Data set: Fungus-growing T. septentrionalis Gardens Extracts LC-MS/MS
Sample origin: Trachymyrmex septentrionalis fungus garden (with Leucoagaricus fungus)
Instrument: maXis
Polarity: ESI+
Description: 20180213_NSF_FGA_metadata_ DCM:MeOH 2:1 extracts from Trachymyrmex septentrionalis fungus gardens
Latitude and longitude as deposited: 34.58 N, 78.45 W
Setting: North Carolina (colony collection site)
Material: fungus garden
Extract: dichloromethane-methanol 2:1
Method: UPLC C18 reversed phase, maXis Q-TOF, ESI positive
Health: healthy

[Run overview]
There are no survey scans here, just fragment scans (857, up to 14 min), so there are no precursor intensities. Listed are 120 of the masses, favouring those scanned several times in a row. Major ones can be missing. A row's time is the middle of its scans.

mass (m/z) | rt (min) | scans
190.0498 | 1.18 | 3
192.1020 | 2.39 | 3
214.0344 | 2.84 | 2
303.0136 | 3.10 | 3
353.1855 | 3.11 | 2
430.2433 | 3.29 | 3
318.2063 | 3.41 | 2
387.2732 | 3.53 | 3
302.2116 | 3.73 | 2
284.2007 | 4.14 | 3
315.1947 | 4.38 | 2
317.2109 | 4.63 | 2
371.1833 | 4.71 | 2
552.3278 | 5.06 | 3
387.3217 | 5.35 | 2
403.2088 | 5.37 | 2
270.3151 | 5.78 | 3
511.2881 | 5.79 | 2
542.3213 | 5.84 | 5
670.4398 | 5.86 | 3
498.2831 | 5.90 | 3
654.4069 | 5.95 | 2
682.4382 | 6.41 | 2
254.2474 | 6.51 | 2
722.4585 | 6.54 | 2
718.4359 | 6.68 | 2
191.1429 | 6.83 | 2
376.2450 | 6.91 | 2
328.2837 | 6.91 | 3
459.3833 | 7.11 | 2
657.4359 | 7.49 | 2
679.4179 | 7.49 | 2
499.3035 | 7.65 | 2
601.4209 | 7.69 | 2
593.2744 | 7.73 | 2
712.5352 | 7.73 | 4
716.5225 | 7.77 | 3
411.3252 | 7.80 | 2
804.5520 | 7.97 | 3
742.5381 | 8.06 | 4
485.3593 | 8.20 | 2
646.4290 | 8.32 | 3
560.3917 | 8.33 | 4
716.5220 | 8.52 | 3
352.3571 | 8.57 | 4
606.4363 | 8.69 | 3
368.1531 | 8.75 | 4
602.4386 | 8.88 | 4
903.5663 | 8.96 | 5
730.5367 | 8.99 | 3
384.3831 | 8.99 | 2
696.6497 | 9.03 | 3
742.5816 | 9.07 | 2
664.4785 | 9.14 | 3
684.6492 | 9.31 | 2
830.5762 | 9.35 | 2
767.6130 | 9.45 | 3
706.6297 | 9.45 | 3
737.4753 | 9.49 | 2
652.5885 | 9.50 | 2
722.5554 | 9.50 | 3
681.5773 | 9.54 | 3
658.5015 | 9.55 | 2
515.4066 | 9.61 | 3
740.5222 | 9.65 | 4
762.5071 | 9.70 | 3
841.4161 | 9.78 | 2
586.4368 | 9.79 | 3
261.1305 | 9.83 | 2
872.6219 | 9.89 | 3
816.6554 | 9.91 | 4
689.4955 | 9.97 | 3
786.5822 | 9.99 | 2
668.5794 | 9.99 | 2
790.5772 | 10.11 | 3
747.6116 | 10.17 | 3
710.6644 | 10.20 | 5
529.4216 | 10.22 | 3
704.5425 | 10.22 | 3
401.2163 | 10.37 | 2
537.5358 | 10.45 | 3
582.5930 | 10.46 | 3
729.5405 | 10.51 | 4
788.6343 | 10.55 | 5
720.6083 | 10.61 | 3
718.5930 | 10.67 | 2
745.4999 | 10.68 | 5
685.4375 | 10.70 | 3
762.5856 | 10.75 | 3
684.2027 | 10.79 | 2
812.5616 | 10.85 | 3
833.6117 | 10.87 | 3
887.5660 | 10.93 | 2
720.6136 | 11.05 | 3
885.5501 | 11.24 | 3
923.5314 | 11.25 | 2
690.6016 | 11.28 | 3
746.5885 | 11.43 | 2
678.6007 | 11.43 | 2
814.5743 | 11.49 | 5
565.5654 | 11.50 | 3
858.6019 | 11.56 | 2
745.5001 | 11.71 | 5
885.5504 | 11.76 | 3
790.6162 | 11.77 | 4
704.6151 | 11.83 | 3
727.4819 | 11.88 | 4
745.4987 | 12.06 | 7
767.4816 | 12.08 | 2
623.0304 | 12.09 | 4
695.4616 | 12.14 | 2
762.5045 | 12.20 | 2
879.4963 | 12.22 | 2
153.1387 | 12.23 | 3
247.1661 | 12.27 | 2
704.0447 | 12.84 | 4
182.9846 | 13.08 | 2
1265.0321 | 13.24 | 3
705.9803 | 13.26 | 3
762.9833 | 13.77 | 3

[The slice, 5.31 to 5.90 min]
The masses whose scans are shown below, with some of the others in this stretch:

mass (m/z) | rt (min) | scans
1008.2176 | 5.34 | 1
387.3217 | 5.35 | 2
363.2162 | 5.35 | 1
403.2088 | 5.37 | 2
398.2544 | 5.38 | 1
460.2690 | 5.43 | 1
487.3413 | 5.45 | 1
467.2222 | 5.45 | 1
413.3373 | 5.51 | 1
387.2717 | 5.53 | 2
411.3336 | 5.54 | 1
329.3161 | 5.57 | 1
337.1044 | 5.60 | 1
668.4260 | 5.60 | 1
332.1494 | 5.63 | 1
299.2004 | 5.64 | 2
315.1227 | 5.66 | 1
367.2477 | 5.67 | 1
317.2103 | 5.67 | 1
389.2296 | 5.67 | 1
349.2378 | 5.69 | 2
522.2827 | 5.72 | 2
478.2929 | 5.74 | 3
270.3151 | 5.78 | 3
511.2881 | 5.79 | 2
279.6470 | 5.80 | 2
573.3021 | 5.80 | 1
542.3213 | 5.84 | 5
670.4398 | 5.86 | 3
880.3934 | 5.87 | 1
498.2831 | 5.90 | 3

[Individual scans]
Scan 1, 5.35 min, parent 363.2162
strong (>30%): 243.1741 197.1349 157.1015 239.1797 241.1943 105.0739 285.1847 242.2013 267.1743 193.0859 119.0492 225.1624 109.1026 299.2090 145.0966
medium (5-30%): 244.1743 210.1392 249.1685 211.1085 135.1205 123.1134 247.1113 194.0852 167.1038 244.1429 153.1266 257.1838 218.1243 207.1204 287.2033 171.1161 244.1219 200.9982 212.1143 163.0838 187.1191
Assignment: C21H31O5+; most likely C21H30O5 as [M+H]+. No structure assigned.

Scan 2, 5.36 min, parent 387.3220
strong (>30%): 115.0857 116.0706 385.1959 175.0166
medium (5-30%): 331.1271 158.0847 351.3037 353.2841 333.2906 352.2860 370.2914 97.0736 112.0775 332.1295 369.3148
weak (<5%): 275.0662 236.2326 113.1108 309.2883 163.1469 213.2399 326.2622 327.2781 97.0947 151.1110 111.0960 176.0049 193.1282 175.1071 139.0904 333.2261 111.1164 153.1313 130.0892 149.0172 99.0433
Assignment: C21H43N2O4+; most likely C21H42N2O4 as [M+H]+. No structure assigned.

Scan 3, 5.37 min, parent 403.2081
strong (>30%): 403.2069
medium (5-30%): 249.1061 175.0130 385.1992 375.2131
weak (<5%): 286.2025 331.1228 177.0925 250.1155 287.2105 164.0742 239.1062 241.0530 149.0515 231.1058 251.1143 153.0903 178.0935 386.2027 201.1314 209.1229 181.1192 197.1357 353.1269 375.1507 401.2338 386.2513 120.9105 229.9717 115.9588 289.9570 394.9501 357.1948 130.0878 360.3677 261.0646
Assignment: Losses from the precursor: H2O to 385.1992, CO to 375.2131. Formula: undetermined. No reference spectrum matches.

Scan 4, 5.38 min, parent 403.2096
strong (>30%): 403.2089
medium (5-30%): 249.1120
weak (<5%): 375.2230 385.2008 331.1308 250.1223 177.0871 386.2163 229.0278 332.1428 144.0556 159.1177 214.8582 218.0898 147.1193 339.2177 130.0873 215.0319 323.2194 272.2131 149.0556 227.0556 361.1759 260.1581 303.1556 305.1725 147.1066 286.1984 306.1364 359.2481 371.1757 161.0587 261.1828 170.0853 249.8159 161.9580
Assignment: Losses from the precursor: H2O to 385.2008. Fragments with one fitting formula: 159.1177 C12H15+, 130.0873 C6H12NO2+. Formula: undetermined. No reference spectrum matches.

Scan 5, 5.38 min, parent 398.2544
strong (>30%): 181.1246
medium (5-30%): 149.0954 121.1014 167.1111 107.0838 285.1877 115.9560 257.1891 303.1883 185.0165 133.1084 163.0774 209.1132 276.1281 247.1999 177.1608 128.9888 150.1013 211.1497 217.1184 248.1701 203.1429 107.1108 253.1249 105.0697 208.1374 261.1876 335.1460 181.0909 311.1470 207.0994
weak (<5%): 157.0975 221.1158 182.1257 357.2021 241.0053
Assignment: Fragments with one fitting formula: 121.1014 C9H13+, 105.0697 C8H9+. Formula: undetermined. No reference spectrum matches.

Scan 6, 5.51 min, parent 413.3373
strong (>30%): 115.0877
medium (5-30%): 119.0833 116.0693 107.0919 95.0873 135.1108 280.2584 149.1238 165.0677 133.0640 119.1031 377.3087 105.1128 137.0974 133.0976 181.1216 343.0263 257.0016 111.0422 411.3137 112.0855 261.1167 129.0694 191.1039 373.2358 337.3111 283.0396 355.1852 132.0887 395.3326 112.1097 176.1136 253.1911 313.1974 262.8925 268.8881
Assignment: Fragments with one fitting formula: 137.0974 C9H13O+, 115.0877 C5H11N2O+, 105.1128 C3H13N4+. Formula: undetermined. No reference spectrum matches.

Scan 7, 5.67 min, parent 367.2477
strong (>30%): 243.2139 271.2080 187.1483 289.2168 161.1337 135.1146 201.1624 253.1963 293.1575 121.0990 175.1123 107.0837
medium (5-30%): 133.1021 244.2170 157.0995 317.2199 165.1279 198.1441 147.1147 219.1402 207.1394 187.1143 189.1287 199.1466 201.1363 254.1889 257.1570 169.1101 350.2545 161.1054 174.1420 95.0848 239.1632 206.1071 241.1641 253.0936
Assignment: C21H35O5+; most likely C21H34O5 as [M+H]+. No structure assigned. Much of the strong signal is not assigned to this ion.

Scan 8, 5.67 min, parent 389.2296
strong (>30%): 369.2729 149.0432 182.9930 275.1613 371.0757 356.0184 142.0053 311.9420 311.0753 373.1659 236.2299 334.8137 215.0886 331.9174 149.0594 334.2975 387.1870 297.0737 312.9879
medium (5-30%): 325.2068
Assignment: Comes out with scan 7, and together they fit one molecule, C21H34O5, as [M+H]+ there and [M+Na]+ here. The ion is then C21H34NaO5+.

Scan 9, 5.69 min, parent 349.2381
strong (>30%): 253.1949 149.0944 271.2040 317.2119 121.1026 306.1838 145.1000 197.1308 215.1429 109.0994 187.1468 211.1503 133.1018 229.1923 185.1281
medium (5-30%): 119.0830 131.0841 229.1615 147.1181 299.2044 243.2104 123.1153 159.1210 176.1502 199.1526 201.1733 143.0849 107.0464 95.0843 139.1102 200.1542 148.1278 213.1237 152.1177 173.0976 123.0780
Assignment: Losses from the precursor: CH4O to 317.2119. C21H33O4+; most likely C21H32O4 as [M+H]+. No structure assigned.

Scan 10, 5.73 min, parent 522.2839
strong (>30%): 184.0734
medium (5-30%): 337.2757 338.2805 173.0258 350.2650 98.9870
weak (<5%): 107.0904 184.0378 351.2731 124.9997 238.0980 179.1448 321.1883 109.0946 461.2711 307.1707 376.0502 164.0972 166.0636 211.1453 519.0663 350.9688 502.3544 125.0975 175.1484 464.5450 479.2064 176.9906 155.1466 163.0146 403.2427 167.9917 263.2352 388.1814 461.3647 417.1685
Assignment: Tentatively the lipid LPS 18:2 (C24H44NO9P, [M+H]+).

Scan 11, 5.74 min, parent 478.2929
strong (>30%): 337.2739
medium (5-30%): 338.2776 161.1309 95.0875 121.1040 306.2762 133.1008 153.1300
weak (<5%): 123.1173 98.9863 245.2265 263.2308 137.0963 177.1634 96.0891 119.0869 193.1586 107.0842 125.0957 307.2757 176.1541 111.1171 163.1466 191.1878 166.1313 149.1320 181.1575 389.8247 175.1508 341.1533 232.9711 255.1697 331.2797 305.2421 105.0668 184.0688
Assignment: [M+H]+ of LPE 18:2, C23H44NO7P (rule-based lipid annotation).

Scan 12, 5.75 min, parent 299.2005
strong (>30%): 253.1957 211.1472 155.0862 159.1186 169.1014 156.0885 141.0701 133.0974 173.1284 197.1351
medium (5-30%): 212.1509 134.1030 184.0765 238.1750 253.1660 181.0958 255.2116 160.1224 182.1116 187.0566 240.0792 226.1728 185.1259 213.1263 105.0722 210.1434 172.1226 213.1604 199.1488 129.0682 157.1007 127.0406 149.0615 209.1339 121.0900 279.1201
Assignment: Losses from the precursor: CO2 to 255.2116, CH2O2 to 253.1957. Composition C20H27O2+; not identified further. Much of the strong signal is not assigned to this ion.

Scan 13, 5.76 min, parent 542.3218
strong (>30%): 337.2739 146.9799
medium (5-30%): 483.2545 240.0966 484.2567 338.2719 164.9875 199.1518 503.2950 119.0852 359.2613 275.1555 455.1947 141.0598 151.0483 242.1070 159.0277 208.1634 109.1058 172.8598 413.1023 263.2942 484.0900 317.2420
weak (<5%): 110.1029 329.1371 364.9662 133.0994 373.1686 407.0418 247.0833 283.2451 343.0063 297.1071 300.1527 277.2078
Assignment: Likely the lipid LPC 18:2 (C26H50NO7P, [M+Na]+).

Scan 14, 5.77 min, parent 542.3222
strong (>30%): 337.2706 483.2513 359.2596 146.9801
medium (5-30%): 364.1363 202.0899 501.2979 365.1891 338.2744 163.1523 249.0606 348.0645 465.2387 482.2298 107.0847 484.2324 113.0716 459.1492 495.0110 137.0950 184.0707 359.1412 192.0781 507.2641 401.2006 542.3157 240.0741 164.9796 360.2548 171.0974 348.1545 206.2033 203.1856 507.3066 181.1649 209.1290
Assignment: Losses from the precursor: C3H9N to 483.2513. Tentative composition C28H49NO7P+.

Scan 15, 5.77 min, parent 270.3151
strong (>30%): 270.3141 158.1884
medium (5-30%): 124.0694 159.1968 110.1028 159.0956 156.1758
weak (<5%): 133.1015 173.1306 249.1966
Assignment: Composition C18H40N+; not identified further. This scan alone may not settle the call.

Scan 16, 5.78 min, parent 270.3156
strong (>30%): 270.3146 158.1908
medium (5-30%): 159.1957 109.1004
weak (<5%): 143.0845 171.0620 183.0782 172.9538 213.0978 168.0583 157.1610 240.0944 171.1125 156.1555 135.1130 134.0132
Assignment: Composition C18H40N+; not identified further.

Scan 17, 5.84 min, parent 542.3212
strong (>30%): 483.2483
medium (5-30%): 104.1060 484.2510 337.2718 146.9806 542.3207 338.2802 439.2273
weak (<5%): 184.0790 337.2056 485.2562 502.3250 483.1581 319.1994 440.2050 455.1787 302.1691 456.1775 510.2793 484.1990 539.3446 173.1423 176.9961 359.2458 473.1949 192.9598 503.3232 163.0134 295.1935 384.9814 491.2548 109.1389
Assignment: Losses from the precursor: C3H9N to 483.2483. C26H50NNaO7P+; most likely C26H50NO7P as [M+Na]+. No structure assigned. Class: Glycerophospholipids.

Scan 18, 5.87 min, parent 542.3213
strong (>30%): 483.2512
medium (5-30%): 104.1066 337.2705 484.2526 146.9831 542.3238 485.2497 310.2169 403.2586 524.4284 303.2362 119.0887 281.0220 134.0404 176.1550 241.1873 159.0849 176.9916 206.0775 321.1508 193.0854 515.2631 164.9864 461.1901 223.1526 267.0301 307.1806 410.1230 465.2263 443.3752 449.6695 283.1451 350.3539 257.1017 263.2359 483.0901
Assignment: Losses from the precursor: C3H9N to 483.2512. Likely the lipid LPC 20:5 (C28H48NO7P, [M+H]+).

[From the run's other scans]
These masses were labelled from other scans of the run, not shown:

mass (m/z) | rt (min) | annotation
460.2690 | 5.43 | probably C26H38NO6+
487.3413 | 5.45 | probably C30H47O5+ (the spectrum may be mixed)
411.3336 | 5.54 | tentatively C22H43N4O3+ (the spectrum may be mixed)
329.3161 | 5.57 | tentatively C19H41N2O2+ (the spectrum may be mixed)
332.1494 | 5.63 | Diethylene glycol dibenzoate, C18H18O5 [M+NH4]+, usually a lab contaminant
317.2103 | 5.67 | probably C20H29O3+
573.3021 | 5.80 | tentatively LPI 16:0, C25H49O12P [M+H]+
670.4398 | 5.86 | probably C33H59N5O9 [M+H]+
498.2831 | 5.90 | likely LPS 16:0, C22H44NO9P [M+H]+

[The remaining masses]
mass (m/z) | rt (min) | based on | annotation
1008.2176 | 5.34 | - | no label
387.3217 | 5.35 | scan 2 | probably C21H42N2O4 [M+H]+
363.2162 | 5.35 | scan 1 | probably C21H30O5 [M+H]+
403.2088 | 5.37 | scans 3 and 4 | no label
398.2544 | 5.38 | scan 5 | no label
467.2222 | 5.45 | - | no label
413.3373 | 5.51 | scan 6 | no label
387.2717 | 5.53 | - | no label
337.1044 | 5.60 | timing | probably [M+Na]+ of the molecule that gives 332.1494 (Diethylene glycol dibenzoate), usually a lab contaminant
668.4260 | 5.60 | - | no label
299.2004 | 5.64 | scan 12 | probably C20H27O2+ (the spectrum may be mixed)
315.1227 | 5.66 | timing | probably [M+H]+ of the molecule that gives 332.1494 (Diethylene glycol dibenzoate), usually a lab contaminant
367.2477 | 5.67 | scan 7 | probably C21H34O5 [M+H]+ (the spectrum may be mixed)
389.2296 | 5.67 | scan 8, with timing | probably [M+Na]+ of the molecule that gives 367.2477 (C21H34O5)
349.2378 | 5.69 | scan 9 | probably C21H32O4 [M+H]+
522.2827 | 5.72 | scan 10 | tentatively LPS 18:2, C24H44NO9P [M+H]+
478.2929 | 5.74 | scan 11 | LPE 18:2, C23H44NO7P [M+H]+
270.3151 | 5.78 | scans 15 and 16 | probably C18H40N+
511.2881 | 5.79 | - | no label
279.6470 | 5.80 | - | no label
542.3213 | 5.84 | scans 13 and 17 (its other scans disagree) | likely LPC 18:2, C26H50NO7P [M+Na]+
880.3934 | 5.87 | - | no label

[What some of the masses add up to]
- At 5.63 min, 3 masses probably come from one molecule, Diethylene glycol dibenzoate (C18H18O5), usually a lab contaminant: 332.1494 [M+NH4]+, 315.1227 [M+H]+ and 337.1044 [M+Na]+.
- At 5.67 min, 2 masses probably come from one molecule, C21H34O5: 367.2477 [M+H]+ and 389.2296 [M+Na]+.